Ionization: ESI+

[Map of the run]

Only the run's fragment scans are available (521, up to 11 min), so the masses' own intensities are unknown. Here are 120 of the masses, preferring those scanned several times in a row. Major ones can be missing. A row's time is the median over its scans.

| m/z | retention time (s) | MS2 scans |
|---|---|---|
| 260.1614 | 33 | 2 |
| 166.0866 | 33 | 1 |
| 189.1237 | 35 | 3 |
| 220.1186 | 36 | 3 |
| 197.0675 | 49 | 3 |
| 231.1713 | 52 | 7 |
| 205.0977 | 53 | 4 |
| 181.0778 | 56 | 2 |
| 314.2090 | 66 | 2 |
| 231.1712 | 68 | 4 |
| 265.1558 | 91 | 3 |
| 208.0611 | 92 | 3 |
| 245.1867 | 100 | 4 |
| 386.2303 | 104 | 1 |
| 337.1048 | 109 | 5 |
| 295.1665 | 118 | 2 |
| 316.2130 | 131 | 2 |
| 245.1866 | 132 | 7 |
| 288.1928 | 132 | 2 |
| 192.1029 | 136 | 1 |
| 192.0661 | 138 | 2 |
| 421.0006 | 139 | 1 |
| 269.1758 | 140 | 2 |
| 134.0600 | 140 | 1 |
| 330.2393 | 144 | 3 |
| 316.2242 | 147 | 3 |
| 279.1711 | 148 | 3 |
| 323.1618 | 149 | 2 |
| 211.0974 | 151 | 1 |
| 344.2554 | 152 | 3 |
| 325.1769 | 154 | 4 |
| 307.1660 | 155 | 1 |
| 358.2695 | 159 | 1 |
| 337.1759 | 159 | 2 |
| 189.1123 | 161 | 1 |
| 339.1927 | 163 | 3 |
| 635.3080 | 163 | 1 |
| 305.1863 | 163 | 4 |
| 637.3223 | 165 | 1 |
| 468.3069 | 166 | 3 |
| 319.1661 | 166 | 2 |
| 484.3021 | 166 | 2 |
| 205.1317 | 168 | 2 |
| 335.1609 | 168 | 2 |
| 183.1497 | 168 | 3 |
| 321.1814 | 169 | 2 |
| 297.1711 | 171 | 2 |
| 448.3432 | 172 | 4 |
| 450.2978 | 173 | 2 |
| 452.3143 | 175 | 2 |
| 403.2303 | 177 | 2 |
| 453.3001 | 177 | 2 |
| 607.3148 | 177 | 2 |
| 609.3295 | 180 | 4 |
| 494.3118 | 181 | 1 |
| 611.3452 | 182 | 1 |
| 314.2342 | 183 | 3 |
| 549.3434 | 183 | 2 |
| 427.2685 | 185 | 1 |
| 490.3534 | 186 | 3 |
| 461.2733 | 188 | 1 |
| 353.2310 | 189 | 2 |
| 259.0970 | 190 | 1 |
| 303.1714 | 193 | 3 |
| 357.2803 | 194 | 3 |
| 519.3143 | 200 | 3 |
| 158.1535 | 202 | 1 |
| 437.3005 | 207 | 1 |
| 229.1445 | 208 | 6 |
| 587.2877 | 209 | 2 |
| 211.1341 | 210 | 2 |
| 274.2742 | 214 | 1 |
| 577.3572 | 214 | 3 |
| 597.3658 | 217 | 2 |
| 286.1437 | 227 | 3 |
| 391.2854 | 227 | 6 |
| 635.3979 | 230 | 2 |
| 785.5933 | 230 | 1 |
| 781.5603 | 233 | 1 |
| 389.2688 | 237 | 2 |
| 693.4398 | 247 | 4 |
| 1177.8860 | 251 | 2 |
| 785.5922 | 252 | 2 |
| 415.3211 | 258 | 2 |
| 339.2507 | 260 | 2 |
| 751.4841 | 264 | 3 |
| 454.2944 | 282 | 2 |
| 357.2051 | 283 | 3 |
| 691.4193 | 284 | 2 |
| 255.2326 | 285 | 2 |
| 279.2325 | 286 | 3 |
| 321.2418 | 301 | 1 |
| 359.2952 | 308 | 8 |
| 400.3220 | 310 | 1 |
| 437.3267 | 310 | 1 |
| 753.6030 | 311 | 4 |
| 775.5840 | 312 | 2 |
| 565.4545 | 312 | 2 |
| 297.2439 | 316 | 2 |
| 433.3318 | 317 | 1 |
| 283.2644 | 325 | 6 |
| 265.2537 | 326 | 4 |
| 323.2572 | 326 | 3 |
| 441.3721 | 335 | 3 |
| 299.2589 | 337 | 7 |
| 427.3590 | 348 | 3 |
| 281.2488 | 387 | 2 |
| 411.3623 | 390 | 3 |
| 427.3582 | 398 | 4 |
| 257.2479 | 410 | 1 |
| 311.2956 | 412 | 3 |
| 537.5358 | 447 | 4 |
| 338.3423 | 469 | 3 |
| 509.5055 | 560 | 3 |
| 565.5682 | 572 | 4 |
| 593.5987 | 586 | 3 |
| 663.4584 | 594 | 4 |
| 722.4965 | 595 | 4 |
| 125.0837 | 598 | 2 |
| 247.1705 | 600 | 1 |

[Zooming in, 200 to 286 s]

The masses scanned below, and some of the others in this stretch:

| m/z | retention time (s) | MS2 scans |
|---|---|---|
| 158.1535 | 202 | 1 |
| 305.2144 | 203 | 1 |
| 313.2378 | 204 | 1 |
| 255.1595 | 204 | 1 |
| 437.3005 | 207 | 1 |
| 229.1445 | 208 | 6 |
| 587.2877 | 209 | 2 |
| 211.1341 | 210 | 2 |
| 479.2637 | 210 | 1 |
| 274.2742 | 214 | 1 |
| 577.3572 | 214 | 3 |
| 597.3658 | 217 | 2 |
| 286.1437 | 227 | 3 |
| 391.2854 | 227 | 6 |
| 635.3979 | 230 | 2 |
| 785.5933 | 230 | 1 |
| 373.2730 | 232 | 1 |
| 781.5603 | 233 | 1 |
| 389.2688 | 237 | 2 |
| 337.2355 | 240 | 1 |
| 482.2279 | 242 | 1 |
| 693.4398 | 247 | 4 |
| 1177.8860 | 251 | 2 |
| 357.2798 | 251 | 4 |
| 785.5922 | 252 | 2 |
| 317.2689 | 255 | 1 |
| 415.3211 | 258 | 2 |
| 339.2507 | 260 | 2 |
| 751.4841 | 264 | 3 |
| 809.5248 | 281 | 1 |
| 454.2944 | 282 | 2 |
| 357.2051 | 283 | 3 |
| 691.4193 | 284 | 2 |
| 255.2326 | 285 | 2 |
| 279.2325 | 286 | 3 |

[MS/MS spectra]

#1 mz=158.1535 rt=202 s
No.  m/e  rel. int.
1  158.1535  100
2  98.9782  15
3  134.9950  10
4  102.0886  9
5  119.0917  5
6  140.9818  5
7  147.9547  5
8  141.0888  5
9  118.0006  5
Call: Composition C9H20NO+; not identified further. A better scan would help confirm this.

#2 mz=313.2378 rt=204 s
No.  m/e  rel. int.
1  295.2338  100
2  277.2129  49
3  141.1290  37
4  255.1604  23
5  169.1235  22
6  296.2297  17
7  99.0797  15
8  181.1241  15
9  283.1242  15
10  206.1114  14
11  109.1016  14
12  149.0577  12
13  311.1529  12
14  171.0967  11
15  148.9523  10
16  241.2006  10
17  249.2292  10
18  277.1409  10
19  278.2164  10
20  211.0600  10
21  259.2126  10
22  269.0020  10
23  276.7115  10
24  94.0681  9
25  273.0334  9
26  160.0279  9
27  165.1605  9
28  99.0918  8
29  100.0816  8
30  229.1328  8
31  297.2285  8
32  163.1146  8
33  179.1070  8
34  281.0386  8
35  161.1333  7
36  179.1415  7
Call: Tentative composition C18H33O4+. Much of the strong signal is not assigned to this ion.

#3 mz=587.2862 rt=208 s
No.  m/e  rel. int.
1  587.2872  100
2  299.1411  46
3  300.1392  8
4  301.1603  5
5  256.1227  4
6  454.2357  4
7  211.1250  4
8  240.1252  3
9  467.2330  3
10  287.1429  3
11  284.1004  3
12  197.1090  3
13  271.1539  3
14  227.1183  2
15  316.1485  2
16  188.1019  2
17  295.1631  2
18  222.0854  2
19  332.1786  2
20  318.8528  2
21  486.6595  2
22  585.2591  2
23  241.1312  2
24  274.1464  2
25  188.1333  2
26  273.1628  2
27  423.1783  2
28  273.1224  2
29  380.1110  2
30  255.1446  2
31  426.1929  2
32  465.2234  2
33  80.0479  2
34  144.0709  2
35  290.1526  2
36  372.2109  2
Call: Tentative composition C33H39N4O6+. Class: Tetrapyrroles and derivatives.
Peak formulas, by exact mass:
188.1019: C7H14N3O3+
227.1183: C14H15N2O+
273.1224: C15H17N2O3+
273.1628: C21H21+
287.1429: C21H19O+
295.1631: C15H23N2O4+
300.1392: C21H18NO+
301.1603: C22H21O+
316.1485: C13H22N3O6+
467.2330: C30H31N2O3+ (loss of C3H8N2O3)
587.2872: precursor

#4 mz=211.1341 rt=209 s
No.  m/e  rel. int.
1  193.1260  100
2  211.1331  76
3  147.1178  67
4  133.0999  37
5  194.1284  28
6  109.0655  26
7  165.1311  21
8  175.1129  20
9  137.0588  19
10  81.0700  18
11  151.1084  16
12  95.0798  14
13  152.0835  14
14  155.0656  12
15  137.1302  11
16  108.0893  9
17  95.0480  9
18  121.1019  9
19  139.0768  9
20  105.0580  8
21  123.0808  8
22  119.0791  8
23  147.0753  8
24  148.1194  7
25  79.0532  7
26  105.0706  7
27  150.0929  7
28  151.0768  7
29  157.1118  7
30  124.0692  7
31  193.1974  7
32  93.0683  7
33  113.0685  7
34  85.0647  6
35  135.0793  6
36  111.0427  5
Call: Composition C12H19O3+; not identified further.

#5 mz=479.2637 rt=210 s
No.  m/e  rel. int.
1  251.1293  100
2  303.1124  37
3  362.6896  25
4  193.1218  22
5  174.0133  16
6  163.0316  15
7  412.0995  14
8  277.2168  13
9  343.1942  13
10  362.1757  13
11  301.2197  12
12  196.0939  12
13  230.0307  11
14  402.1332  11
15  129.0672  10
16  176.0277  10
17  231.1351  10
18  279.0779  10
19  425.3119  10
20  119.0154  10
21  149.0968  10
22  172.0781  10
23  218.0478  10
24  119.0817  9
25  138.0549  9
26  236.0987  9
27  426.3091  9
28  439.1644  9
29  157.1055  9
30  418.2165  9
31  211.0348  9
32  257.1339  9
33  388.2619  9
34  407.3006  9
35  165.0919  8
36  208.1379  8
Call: Fragments with one fitting formula: 165.0919 C10H13O2+, 149.0968 C10H13O+.

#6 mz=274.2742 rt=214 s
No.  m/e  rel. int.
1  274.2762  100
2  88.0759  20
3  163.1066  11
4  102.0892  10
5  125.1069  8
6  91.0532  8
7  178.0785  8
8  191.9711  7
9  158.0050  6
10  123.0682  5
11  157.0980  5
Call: Fragments with one fitting formula: 88.0759 C4H10NO+.

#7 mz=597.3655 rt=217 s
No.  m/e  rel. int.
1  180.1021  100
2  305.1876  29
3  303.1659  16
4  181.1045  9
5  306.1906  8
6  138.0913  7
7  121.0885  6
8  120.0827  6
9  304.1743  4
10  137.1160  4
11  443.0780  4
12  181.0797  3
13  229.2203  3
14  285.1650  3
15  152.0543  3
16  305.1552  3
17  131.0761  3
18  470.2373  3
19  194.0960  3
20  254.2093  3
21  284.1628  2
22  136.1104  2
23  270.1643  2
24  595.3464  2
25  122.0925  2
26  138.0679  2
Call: [M+H]+ of C33H48N4O6; best candidate, uncertain: Stercobilinogen, CCC1C(=O)NC(Cc2[nH]c(Cc3[nH]c(CC4NC(=O)C(C)C4CC)c(C)c3CCC(=O)O)c(CCC(=O)O)c2C)C1C. Class: Tetrapyrroles and derivatives.
Peak formulas, by exact mass:
138.0913: C8H12NO+
180.1021: C10H14NO2+
303.1659: C12H23N4O5+
304.1743: C14H26NO6+
Ranked candidates for C33H48N4O6 [M+H]+:
Stercobilinogen, CCC1C(=O)NC(Cc2[nH]c(Cc3[nH]c(CC4NC(=O)C(C)C4CC)c(C)c3CCC(=O)O)c(CCC(=O)O)c2C)C1C, p=68%
none of these, p=32%

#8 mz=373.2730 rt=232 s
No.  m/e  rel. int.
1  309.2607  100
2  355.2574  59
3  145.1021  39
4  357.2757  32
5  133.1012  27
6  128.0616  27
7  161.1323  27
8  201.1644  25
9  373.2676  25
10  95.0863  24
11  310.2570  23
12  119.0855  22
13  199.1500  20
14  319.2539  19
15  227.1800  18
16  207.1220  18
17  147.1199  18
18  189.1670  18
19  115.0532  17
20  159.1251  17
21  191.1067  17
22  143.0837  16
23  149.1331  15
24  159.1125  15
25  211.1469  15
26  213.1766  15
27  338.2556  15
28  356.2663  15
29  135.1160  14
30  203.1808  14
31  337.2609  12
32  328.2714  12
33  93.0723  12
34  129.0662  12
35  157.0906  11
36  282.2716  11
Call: Composition C24H37O3+; not identified further.

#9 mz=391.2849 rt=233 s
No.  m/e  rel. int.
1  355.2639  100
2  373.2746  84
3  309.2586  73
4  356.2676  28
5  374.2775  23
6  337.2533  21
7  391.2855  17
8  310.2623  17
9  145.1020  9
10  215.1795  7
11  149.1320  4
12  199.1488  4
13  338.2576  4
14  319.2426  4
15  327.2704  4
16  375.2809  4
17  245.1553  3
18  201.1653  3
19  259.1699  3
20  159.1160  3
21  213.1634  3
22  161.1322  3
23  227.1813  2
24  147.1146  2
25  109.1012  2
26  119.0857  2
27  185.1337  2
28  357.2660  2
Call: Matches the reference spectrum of 12-Ketolithocholic acid. Formula C24H38O4, ion [M+H]+, structure CC(CCC(=O)O)C1CCC2C3CCC4CC(O)CCC4(C)C3CC(=O)C12C. (Steroids and steroid derivatives).
Peak formulas, by exact mass:
145.1020: C11H13+
149.1320: C11H17+
161.1322: C12H17+
199.1488: C15H19+ (loss of C9H20O4)
213.1634: C16H21+ (loss of C8H18O4)
215.1795: C16H23+ (loss of C8H16O4)
259.1699: C17H23O2+ (loss of C7H16O2)
309.2586: C23H33+
319.2426: C24H31+
337.2533: C24H33O+ (loss of 3 H2O)
355.2639: C24H35O2+ (loss of 2 H2O)
373.2746: C24H37O3+ (loss of H2O)
391.2855: precursor

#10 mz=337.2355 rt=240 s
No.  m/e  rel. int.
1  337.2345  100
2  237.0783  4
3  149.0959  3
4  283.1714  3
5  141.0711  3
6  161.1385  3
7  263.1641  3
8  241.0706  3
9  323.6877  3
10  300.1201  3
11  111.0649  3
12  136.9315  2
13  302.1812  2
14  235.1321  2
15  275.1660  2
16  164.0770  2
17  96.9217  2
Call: Tentative composition C20H33O4+. A better scan would help confirm this.

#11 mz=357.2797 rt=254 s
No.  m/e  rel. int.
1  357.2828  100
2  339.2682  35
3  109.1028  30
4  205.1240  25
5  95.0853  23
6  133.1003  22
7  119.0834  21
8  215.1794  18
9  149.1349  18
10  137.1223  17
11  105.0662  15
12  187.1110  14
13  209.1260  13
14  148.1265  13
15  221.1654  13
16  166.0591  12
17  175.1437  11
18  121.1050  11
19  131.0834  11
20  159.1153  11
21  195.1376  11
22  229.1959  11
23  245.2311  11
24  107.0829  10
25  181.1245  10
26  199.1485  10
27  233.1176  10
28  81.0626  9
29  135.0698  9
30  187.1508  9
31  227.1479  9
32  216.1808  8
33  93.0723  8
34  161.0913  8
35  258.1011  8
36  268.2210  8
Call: Losses from the precursor: H2O to 339.2682. Fragments with one fitting formula: 95.0853 C7H11+.

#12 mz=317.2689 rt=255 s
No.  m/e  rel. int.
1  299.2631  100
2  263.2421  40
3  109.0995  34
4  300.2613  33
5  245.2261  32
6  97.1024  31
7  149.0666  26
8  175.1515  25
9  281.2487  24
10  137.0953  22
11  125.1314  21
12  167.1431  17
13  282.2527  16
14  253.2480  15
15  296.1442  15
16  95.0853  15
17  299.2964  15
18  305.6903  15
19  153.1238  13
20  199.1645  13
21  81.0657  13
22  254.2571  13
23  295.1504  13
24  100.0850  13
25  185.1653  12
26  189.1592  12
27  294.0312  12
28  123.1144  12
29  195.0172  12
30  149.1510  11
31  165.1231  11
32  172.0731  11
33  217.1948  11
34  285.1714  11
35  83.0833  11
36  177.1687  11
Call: Composition C18H37O4+; not identified further. Much of the strong signal is not assigned to this ion.

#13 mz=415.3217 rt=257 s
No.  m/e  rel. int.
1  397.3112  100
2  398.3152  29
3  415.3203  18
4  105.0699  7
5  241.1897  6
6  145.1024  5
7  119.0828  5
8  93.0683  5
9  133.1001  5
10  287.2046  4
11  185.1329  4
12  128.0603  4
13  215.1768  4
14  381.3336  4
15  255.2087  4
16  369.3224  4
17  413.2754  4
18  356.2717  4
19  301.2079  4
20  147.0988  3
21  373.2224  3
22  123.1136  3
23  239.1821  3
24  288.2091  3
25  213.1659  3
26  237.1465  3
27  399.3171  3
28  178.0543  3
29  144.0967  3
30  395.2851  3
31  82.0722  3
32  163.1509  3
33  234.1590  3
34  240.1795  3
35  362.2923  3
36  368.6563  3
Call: Likely formula C27H42O3 ([M+H]+, ion C27H43O3+). Class: Steroids and steroid derivatives.
Peak formulas, by exact mass:
105.0699: C8H9+
133.1001: C10H13+
185.1329: C14H17+
397.3112: C27H41O2+ (loss of H2O)
415.3203: precursor

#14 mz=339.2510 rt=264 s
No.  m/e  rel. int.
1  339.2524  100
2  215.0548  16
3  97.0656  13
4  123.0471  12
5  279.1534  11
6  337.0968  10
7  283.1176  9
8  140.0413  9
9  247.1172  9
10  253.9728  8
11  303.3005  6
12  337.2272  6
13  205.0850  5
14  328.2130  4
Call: Tentative composition C18H36NaO4+. Another ion of the same compound would help confirm this.

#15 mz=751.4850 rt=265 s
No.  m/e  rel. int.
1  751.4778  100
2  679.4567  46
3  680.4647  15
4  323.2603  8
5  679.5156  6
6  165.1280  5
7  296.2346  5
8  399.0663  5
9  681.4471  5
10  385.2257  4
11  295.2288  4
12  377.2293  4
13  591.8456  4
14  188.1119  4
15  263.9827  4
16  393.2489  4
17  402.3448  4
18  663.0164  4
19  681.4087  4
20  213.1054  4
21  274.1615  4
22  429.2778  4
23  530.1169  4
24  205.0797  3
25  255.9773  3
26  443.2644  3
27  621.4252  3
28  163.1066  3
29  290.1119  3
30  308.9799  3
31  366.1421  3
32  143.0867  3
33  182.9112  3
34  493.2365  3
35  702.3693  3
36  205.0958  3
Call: Fragments with one fitting formula: 165.1280 C11H17O+, 163.1066 C6H15N2O3+.

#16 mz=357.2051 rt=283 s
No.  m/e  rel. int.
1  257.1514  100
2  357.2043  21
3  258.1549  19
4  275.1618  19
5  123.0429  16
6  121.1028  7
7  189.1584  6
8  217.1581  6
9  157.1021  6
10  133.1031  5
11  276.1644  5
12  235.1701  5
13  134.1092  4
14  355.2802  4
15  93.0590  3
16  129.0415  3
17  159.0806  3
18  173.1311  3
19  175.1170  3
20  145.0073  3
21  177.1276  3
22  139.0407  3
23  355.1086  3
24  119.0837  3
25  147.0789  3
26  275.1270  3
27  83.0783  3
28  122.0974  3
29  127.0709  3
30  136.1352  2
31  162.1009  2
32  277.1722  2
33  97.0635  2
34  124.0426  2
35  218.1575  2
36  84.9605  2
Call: Likely formula C20H30O4 ([M+Na]+, ion C20H30NaO4+). Class: Prenol lipids.
Peak formulas, by exact mass:
123.0429: C7H7O2+
157.1021: C12H13+
217.1581: C15H21O+ (loss of C5H9NaO3)
235.1701: C15H23O2+ (loss of C5H7NaO2)
257.1514: C15H22NaO2+ (loss of C5H8O2)
275.1618: C15H24NaO3+ (loss of C5H6O)
357.2043: precursor
Ranked candidates for C20H30O4 [M+Na]+:
Crispanone, CC=C(C)C(=O)OC1C=C(C)CCC2(O)C(C(C)C)CC(=O)C12C, p=11%
Lapidine, CC=C(C)C(=O)OC1CC(C)=CC(=O)C2(C)CCC(O)(C(C)C)C12, p=9%
CC=C(C)C(=O)OC1C=C(C)CCC2(O)C(C(C)C)C(=O)CC12C, p=6%
none of these, p=74%

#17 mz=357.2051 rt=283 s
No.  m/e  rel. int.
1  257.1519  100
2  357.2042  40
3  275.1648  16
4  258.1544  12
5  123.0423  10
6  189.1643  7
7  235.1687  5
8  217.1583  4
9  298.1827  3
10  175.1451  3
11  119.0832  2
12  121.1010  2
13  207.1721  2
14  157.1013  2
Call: Likely formula C20H30O4 ([M+Na]+, ion C20H30NaO4+). Class: Prenol lipids.
Peak formulas, by exact mass:
123.0423: C5H8NaO2+
189.1643: C14H21+ (loss of C6H9NaO4)
217.1583: C15H21O+ (loss of C5H9NaO3)
235.1687: C15H23O2+ (loss of C5H7NaO2)
275.1648: C17H23O3+ (loss of C3H7NaO)
357.2042: precursor
Ranked candidates for C20H30O4 [M+Na]+:
Crispanone, CC=C(C)C(=O)OC1C=C(C)CCC2(O)C(C(C)C)CC(=O)C12C, p=11%
Lapidine, CC=C(C)C(=O)OC1CC(C)=CC(=O)C2(C)CCC(O)(C(C)C)C12, p=9%
CC=C(C)C(=O)OC1C=C(C)CCC2(O)C(C(C)C)C(=O)CC12C, p=6%
none of these, p=74%

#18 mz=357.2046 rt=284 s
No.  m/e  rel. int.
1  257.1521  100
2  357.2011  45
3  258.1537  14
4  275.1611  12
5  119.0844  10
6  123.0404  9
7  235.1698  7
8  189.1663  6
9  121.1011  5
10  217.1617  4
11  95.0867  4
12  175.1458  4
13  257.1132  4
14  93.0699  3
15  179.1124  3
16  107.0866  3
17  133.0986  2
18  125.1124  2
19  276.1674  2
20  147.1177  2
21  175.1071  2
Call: Likely formula C20H30O4 ([M+Na]+, ion C20H30NaO4+). Class: Prenol lipids.
Peak formulas, by exact mass:
119.0844: C9H11+
121.1011: C9H13+
235.1698: C15H23O2+ (loss of C5H7NaO2)
275.1611: C15H24NaO3+ (loss of C5H6O)
357.2011: precursor
Ranked candidates for C20H30O4 [M+Na]+:
Crispanone, CC=C(C)C(=O)OC1C=C(C)CCC2(O)C(C(C)C)CC(=O)C12C, p=11%
Lapidine, CC=C(C)C(=O)OC1CC(C)=CC(=O)C2(C)CCC(O)(C(C)C)C12, p=9%
CC=C(C)C(=O)OC1C=C(C)CCC2(O)C(C(C)C)C(=O)CC12C, p=6%
none of these, p=74%

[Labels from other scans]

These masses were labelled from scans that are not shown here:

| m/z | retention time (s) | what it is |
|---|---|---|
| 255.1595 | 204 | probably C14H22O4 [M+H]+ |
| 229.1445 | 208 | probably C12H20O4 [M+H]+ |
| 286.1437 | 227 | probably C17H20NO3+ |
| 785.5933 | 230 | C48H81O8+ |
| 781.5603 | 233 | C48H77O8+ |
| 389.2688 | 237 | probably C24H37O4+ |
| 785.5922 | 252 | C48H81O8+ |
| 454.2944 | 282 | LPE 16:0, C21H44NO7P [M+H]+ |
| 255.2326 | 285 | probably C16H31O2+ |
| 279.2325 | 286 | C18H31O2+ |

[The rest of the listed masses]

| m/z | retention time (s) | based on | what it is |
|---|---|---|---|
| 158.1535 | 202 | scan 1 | probably C9H20NO+ |
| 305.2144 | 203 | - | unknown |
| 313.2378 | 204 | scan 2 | tentatively C18H33O4+ (the spectrum may be mixed) |
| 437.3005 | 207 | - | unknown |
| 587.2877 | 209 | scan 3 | tentatively C33H39N4O6+ |
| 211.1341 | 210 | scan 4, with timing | probably [M+H-H2O]+ of the molecule that gives 229.1445 (C12H20O4) |
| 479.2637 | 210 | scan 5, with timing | probably [2M+Na]+ of the molecule that gives 229.1445 (C12H20O4) |
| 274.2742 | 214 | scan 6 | unknown |
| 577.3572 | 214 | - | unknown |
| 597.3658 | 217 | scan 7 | tentatively Stercobilinogen, C33H48N4O6 [M+H]+ |
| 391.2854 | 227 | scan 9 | putatively 12-Ketolithocholic acid, C24H38O4 [M+H]+ |
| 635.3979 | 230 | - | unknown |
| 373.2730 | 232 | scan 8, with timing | probably [M+H-H2O]+ of the molecule that gives 391.2854 (putatively 12-Ketolithocholic acid) |
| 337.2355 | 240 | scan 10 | tentatively C20H33O4+ |
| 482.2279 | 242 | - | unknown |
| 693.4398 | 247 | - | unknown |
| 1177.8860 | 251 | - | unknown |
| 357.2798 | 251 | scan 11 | unknown |
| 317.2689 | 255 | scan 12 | probably C18H37O4+ (the spectrum may be mixed) |
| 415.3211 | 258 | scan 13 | probably C27H42O3 [M+H]+ |
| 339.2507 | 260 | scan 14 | tentatively C18H36NaO4+ |
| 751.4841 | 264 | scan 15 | unknown |
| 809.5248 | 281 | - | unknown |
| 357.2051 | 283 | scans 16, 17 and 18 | probably C20H30O4 [M+Na]+ |
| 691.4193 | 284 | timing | probably [2M+Na]+ of the molecule that gives 357.2051 (C20H30O4) |

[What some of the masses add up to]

- At 208 s, 3 masses probably come from one molecule, C12H20O4: 229.1445 [M+H]+, 211.1341 [M+H-H2O]+ and 479.2637 [2M+Na]+.
- At 227 s, 2 masses probably come from one molecule, putatively 12-Ketolithocholic acid (C24H38O4): 391.2854 [M+H]+ and 373.2730 [M+H-H2O]+.
- At 283 s, 2 masses probably come from one molecule, C20H30O4: 357.2051 [M+Na]+ and 691.4193 [2M+Na]+.